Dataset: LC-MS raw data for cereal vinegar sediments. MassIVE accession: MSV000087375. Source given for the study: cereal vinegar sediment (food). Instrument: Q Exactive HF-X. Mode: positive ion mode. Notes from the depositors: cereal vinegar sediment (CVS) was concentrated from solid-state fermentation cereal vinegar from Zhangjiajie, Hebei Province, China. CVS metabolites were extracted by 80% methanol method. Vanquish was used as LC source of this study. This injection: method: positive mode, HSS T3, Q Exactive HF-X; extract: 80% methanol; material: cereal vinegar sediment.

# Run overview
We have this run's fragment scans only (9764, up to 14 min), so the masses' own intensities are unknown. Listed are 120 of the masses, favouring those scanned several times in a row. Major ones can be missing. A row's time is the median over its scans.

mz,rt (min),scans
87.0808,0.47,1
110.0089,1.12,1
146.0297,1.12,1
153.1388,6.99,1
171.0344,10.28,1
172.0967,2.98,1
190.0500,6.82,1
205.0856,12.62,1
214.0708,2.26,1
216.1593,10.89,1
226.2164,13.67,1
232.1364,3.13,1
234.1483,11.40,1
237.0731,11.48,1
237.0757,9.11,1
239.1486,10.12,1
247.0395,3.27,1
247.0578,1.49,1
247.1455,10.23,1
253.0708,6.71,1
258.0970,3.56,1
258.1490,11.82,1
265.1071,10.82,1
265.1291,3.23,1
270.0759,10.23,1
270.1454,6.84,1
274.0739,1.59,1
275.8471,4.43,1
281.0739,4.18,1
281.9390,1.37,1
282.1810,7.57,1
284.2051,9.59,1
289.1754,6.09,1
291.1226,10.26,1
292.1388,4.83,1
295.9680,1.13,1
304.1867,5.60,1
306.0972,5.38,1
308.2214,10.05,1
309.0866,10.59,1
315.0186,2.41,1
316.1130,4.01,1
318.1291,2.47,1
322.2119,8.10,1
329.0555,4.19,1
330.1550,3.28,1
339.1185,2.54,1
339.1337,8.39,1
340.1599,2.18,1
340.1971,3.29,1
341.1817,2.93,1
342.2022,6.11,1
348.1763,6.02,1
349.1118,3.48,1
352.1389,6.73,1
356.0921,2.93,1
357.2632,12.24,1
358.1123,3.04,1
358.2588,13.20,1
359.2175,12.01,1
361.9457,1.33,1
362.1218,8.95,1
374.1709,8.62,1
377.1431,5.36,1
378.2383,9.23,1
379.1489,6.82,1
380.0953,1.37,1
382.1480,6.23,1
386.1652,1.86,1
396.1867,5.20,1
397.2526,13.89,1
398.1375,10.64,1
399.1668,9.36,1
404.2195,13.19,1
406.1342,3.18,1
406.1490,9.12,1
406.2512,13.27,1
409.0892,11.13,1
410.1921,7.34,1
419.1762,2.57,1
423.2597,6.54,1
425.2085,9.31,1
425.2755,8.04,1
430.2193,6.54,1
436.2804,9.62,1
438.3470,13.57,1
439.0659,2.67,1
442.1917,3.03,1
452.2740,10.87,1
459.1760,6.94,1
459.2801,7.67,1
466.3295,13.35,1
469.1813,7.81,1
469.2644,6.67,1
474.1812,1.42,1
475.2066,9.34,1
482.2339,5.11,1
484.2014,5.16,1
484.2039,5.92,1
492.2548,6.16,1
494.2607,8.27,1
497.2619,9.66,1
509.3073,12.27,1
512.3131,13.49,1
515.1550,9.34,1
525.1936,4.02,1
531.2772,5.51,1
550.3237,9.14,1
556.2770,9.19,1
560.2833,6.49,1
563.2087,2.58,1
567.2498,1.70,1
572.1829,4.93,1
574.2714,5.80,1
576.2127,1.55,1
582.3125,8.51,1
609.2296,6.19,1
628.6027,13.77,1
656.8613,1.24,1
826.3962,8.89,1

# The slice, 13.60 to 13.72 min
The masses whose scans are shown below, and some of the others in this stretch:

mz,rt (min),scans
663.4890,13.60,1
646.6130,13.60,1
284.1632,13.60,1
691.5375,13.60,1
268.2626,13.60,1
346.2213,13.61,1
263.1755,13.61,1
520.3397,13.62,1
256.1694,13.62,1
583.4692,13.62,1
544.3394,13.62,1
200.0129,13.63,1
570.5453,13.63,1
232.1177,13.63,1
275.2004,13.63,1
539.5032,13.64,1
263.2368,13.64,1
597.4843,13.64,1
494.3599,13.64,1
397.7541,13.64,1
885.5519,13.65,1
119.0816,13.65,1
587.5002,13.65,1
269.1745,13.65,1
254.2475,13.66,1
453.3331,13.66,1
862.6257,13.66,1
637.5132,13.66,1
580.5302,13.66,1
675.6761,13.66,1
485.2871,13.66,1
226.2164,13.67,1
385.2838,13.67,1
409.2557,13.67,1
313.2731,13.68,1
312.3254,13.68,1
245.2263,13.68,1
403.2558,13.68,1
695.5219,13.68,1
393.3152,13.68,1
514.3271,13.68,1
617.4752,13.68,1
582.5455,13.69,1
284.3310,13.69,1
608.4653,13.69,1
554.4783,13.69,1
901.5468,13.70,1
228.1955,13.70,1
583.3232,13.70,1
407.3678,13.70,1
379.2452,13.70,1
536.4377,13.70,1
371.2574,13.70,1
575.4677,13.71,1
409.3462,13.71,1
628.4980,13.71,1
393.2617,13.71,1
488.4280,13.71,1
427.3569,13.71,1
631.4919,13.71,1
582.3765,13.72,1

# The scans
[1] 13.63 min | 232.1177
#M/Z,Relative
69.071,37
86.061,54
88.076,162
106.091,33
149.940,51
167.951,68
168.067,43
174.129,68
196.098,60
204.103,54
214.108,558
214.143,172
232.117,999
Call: Neutral losses: H2O to 214.108, 2 H2O to 196.098. Small ions: 174.129 C12H16N+, 88.076 C4H10NO+, 86.061 C4H8NO+, 69.071 C5H9+. Formula: undetermined. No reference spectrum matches.

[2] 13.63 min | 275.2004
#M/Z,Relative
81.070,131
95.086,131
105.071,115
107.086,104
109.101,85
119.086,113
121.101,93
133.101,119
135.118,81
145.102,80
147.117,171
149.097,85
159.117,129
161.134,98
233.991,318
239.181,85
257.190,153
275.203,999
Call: Composition C18H27O2+; not identified further. Confidence 1.00.
Peak assignments: 81.070: C6H9+; 95.086: C7H11+; 105.071: C8H9+; 107.086: C8H11+; 109.101: C8H13+; 119.086: C9H11+; 121.101: C9H13+; 133.101: C10H13+; 135.118: C10H15+; 145.102: C11H13+; 147.117: C11H15+; 149.097: C10H13O+; 159.117: C12H15+; 161.134: C12H17+; 239.181: C18H23+; 275.203: C18H27O2+ (precursor)

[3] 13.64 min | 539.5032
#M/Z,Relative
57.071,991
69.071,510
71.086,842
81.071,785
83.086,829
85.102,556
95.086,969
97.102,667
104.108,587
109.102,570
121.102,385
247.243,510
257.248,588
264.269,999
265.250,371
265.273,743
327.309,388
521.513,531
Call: Composition C34H67O4+; not identified further. Confidence 0.98.
Peak assignments: 57.071: C4H9+; 69.071: C5H9+; 71.086: C5H11+; 81.071: C6H9+; 83.086: C6H11+; 85.102: C6H13+; 95.086: C7H11+; 97.102: C7H13+; 109.102: C8H13+; 121.102: C9H13+; 247.243: C18H31+

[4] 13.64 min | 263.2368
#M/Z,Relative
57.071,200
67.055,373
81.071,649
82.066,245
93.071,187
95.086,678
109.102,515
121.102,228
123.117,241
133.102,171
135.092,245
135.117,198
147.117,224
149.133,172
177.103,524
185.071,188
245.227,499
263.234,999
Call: Neutral losses: H2O to 245.227. Small ions: 149.133 C11H17+, 147.117 C11H15+, 135.117 C10H15+, 133.102 C10H13+, 123.117 C9H15+, 121.102 C9H13+, 109.102 C8H13+, 95.086 C7H11+, 93.071 C7H9+, 81.071 C6H9+, 67.055 C5H7+. Formula: undetermined. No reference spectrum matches.

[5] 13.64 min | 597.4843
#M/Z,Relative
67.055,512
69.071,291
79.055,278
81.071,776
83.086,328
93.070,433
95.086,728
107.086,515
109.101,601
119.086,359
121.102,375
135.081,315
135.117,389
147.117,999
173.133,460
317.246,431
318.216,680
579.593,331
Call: C37H66NaO4+; most likely C37H66O4 as [M+Na]+. No structure assigned. This scan alone may not settle the call. Confidence 0.78.
Chance of each structure for C37H66O4 [M+Na]+: CCC=CCC=CCC=CCCCCCCCC(=O)OC(CCCCCCCCCC)CCCCCCCC(=O)O, p=12%; 8-[(Z)-nonadec-9-enoyl]oxyoctadeca-9,12-dienoic acid, CCCCCC=CCC=CC(CCCCCCC(=O)O)OC(=O)CCCCCCCC=CCCCCCCCCC, p=5%; something else, p=83%
Peak assignments: 67.055: C5H7+; 69.071: C5H9+; 79.055: C6H7+; 81.071: C6H9+; 83.086: C6H11+; 93.070: C7H9+; 95.086: C7H11+; 107.086: C8H11+; 109.101: C8H13+; 119.086: C9H11+; 121.102: C9H13+; 135.081: C9H11O+; 135.117: C10H15+; 147.117: C11H15+; 173.133: C13H17+; 317.246: C19H34NaO2+

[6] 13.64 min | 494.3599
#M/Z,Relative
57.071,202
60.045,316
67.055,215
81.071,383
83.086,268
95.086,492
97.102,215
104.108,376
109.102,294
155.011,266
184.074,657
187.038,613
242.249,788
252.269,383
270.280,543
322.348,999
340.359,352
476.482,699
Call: Tentatively the lipid LPE O-20:1 (C25H52NO6P, [M+H]+). This scan alone may not settle the call. Confidence 0.62.
Peak assignments: 57.071: C4H9+; 60.045: C2H6NO+; 67.055: C5H7+; 81.071: C6H9+; 83.086: C6H11+; 95.086: C7H11+; 97.102: C7H13+; 104.108: C5H14NO+; 109.102: C8H13+; 155.011: C3H8O5P+; 184.074: C5H15NO4P+; 187.038: C4H12O6P+; 242.249: C15H32NO+; 252.269: C17H34N+; 270.280: C17H36NO+; 322.348: C22H44N+; 340.359: C22H46NO+

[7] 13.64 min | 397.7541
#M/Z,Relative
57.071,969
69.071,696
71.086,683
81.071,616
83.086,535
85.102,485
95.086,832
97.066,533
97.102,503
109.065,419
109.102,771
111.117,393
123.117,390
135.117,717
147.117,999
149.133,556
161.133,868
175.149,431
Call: Small ions: 161.133 C12H17+, 149.133 C11H17+, 147.117 C11H15+, 135.117 C10H15+, 123.117 C9H15+, 111.117 C8H15+, 109.102 C8H13+, 109.065 C7H9O+, 97.102 C7H13+, 97.066 C6H9O+, 95.086 C7H11+, 85.102 C6H13+, 83.086 C6H11+, 81.071 C6H9+, 71.086 C5H11+, 69.071 C5H9+, 57.071 C4H9+. Formula: undetermined. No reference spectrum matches.

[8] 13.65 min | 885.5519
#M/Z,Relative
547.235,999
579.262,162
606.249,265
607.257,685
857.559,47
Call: [M+H]+ of C55H72N4O6; a weak lead is Pheophytin-b, C=Cc1c(C)c2cc3nc(c4c5[nH]c(cc6nc(cc1[nH]2)C(C=O)=C6CC)c(C)c5C(=O)C4C(=O)OC)C(CCC(=O)OCC=C(C)CCCC(C)CCCC(C)CCCC(C)C)C3C or something close to it. Confidence 0.67.
Peak assignments: 547.235: C33H31N4O4+; 579.262: C34H35N4O5+; 606.249: C35H34N4O6+•; 607.257: C35H35N4O6+; 857.559: C54H73N4O5+

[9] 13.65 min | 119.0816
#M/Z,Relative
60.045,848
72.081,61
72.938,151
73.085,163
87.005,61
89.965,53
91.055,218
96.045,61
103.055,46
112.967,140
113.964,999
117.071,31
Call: Tentative composition C4H11N2O2+. Much of the strong signal is not assigned to this ion.

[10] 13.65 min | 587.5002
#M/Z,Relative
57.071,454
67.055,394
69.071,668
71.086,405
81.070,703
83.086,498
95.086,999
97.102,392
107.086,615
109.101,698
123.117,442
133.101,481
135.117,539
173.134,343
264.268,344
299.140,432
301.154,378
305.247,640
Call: Tentative composition C36H68NaO4+. Confidence 0.78.
Peak assignments: 57.071: C4H9+; 67.055: C5H7+; 69.071: C5H9+; 71.086: C5H11+; 81.070: C6H9+; 83.086: C6H11+; 95.086: C7H11+; 97.102: C7H13+; 107.086: C8H11+; 109.101: C8H13+; 123.117: C9H15+; 133.101: C10H13+; 135.117: C10H15+; 173.134: C13H17+; 305.247: C18H34NaO2+

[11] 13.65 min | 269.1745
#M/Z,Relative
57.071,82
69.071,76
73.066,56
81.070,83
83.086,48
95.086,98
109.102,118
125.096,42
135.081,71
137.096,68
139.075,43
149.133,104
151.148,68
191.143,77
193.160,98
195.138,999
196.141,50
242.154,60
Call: C15H25O4+; most likely C15H24O4 as [M+H]+. No structure assigned. Confidence 0.88.
Peak assignments: 57.071: C4H9+; 69.071: C5H9+; 73.066: C4H9O+; 81.070: C6H9+; 83.086: C6H11+; 95.086: C7H11+; 109.102: C8H13+; 125.096: C8H13O+; 135.081: C9H11O+; 137.096: C9H13O+; 139.075: C8H11O2+; 149.133: C11H17+; 151.148: C11H19+; 191.143: C13H19O+; 193.160: C13H21O+; 195.138: C12H19O2+

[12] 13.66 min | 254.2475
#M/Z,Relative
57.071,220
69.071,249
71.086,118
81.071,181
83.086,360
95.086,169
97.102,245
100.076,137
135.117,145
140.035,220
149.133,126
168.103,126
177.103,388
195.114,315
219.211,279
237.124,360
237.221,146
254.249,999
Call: Composition C16H32NO+; not identified further. Confidence 0.96.
Peak assignments: 57.071: C4H9+; 69.071: C5H9+; 71.086: C5H11+; 81.071: C6H9+; 83.086: C6H11+; 95.086: C7H11+; 97.102: C7H13+; 100.076: C5H10NO+; 135.117: C10H15+; 219.211: C16H27+; 254.249: C16H32NO+ (precursor)

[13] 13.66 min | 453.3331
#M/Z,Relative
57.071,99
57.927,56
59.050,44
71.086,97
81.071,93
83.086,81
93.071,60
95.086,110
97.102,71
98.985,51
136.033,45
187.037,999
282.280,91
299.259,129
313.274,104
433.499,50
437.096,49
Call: Candidate ion formulas, none certain: C23H50O6P+, score 0.54. The first would be C23H49O6P as [M+H]+. Under C23H50O6P+: fragments: 299.259 C18H35O3+, 187.037 C4H12O6P+, 98.985 H4O4P+, 97.102 C7H13+, 95.086 C7H11+, 93.071 C7H9+, 83.086 C6H11+, 81.071 C6H9+, 71.086 C5H11+, 59.050 C3H7O+, 57.071 C4H9+. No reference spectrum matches.

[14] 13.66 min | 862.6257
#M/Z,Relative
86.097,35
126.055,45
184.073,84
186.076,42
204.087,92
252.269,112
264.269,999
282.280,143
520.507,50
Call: C46H87NO13, [M+H]+: Hex2Cer 18:1;O2/16:0 or an isomer (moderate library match). Compound class: dihexosylceramide.
Peak assignments: 252.269: C17H34N+; 264.269: C18H34N+; 282.280: C18H36NO+

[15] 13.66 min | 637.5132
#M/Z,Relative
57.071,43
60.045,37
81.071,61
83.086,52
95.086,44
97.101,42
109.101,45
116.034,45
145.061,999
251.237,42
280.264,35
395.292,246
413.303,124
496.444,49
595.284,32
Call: Small ions: 145.061 C5H9N2O3+, 83.086 C6H11+, 81.071 C6H9+. Candidate ion formulas, none certain: C37H69N2O6+, score 0.19. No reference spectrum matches.

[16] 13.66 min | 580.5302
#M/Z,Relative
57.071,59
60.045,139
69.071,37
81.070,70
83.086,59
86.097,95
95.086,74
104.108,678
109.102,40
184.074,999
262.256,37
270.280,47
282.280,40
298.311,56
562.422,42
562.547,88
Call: Small ions: 104.108 C5H14NO+, 95.086 C7H11+, 86.097 C5H12N+, 83.086 C6H11+, 81.070 C6H9+, 60.045 C2H6NO+. Possible markers: 104.108 (choline). Formula: undetermined. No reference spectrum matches.

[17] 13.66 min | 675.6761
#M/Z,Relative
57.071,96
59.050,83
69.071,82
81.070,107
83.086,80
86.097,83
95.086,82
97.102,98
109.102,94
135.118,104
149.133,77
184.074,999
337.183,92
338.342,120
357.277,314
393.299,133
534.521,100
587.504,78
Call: Small ions: 149.133 C11H17+, 135.118 C10H15+, 109.102 C8H13+, 97.102 C7H13+, 95.086 C7H11+, 86.097 C5H12N+, 83.086 C6H11+, 81.070 C6H9+, 59.050 C3H7O+, 57.071 C4H9+. Formula: undetermined. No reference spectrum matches.

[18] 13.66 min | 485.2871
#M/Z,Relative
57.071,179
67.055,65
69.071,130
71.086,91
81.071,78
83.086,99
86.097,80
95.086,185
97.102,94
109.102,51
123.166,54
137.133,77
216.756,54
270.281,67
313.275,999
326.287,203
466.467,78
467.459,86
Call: Tentatively the lipid LPG 16:0 (C22H45O9P, [M+H]+). Confidence 0.55.
Peak assignments: 57.071: C4H9+; 67.055: C5H7+; 69.071: C5H9+; 71.086: C5H11+; 81.071: C6H9+; 83.086: C6H11+; 95.086: C7H11+; 97.102: C7H13+; 109.102: C8H13+; 137.133: C10H17+; 313.275: C19H37O3+

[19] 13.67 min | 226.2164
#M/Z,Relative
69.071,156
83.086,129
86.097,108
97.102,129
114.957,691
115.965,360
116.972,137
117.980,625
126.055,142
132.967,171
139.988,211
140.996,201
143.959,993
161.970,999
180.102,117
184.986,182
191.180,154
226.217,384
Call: Tentative composition C14H28NO+. Much of the strong signal is not assigned to this ion.

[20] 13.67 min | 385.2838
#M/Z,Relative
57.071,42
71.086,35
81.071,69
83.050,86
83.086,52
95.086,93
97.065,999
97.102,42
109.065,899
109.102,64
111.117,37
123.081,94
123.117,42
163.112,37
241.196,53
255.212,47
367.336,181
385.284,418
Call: Small ions: 123.081 C8H11O+, 109.102 C8H13+, 109.065 C7H9O+, 97.065 C6H9O+, 95.086 C7H11+, 83.086 C6H11+, 83.050 C5H7O+, 81.071 C6H9+. Candidate ion formulas, none certain: C24H37N2O2+, score 0.35. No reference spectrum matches.

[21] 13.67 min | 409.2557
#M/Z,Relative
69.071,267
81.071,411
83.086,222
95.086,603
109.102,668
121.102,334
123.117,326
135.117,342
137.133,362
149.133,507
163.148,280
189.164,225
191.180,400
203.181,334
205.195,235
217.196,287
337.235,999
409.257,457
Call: Small ions: 149.133 C11H17+, 137.133 C10H17+, 135.117 C10H15+, 123.117 C9H15+, 121.102 C9H13+, 109.102 C8H13+, 95.086 C7H11+, 83.086 C6H11+, 81.071 C6H9+, 69.071 C5H9+. Candidate ion formulas, none certain: C21H36F3O4+, score 0.19; C21H38NaO6+, score 0.11. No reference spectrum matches.

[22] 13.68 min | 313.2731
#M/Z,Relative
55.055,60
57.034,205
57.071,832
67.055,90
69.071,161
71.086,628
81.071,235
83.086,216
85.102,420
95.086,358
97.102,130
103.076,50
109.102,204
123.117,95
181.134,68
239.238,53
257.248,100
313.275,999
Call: Composition C19H37O3+; not identified further. Confidence 1.00.
Peak assignments: 55.055: C4H7+; 57.034: C3H5O+; 57.071: C4H9+; 67.055: C5H7+; 69.071: C5H9+; 71.086: C5H11+; 81.071: C6H9+; 83.086: C6H11+; 85.102: C6H13+; 95.086: C7H11+; 97.102: C7H13+; 103.076: C5H11O2+; 109.102: C8H13+; 123.117: C9H15+; 239.238: C16H31O+; 257.248: C16H33O2+; 313.275: C19H37O3+ (precursor)

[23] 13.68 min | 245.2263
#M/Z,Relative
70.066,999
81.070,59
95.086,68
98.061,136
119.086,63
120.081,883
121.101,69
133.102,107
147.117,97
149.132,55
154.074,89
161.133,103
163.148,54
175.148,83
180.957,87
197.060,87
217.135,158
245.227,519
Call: Small ions: 147.117 C11H15+, 133.102 C10H13+, 119.086 C9H11+, 95.086 C7H11+, 81.070 C6H9+. Formula: undetermined. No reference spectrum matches.

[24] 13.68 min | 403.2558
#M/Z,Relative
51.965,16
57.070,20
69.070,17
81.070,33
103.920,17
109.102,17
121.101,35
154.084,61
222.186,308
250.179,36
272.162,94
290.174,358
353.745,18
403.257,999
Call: Small ions: 121.101 C9H13+, 81.070 C6H9+, 57.070 C4H9+. Formula: undetermined. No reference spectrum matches.

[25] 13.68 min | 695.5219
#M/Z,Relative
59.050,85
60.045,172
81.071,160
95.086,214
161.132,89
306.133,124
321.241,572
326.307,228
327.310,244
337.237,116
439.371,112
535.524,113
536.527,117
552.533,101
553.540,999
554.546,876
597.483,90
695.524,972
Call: Small ions: 95.086 C7H11+, 81.071 C6H9+, 59.050 C3H7O+. Formula: undetermined. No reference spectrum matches.

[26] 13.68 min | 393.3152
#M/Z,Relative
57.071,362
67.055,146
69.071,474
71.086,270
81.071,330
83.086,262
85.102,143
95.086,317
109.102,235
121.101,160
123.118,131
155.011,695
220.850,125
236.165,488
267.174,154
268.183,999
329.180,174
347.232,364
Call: Small ions: 123.118 C9H15+, 121.101 C9H13+, 109.102 C8H13+, 95.086 C7H11+, 85.102 C6H13+, 83.086 C6H11+, 81.071 C6H9+, 71.086 C5H11+, 69.071 C5H9+, 57.071 C4H9+. Formula: undetermined. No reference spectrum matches.

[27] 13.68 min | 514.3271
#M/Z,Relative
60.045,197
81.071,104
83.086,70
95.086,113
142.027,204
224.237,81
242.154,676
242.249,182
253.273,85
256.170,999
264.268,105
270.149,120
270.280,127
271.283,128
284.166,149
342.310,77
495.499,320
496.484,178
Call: Small ions: 95.086 C7H11+, 83.086 C6H11+, 81.071 C6H9+. Formula: undetermined. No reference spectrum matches.

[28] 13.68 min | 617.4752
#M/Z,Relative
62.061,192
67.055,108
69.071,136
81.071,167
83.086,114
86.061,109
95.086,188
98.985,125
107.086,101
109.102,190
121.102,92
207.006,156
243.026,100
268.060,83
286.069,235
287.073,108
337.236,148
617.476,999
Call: Small ions: 121.102 C9H13+, 109.102 C8H13+, 107.086 C8H11+, 95.086 C7H11+, 86.061 C4H8NO+, 83.086 C6H11+, 81.071 C6H9+, 69.071 C5H9+, 67.055 C5H7+, 62.061 C2H8NO+. Formula: undetermined. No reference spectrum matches.

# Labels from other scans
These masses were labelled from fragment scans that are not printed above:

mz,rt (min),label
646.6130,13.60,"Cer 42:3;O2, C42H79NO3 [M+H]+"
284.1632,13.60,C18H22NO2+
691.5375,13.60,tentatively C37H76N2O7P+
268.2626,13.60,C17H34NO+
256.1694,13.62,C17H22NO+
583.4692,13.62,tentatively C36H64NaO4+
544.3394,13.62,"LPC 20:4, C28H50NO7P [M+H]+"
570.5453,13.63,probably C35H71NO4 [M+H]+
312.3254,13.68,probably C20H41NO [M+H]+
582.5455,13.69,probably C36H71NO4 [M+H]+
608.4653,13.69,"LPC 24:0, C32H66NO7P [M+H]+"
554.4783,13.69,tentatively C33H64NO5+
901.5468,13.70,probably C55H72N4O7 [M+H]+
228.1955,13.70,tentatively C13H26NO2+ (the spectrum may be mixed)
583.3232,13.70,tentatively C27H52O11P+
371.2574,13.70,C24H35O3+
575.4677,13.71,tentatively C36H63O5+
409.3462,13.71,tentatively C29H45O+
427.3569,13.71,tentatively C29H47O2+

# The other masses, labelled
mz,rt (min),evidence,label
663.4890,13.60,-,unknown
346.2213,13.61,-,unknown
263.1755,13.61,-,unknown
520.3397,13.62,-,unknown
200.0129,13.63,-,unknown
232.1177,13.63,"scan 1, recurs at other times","unknown (perhaps background, or a peak's tail)"
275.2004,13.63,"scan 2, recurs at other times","C18H27O2+ (perhaps background, or a peak's tail)"
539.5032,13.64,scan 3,C34H67O4+
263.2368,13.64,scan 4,unknown
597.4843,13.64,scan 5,probably C37H66O4 [M+Na]+
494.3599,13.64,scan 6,"tentatively LPE O-20:1, C25H52NO6P [M+H]+"
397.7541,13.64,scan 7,unknown
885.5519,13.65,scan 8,"tentatively Pheophytin-b or an isomer, C55H72N4O6 [M+H]+"
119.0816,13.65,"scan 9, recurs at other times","tentatively C4H11N2O2+ (the spectrum may be mixed) (perhaps background, or a peak's tail)"
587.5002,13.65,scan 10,tentatively C36H68NaO4+
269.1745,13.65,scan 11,probably C15H24O4 [M+H]+
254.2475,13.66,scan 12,C16H32NO+
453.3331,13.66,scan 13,unknown
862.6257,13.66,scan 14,"tentatively Hex2Cer 18:1;O2/16:0 or an isomer, C46H87NO13 [M+H]+"
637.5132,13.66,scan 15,unknown
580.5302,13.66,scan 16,unknown
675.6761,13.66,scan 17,unknown
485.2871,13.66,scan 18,"tentatively LPG 16:0, C22H45O9P [M+H]+"
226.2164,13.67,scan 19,tentatively C14H28NO+ (the spectrum may be mixed)
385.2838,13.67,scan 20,unknown
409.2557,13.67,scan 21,unknown
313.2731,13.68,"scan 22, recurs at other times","C19H37O3+ (perhaps background, or a peak's tail)"
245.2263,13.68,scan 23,unknown
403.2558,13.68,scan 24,unknown
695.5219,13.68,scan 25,unknown
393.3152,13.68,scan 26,unknown
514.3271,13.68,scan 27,unknown
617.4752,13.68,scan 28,unknown
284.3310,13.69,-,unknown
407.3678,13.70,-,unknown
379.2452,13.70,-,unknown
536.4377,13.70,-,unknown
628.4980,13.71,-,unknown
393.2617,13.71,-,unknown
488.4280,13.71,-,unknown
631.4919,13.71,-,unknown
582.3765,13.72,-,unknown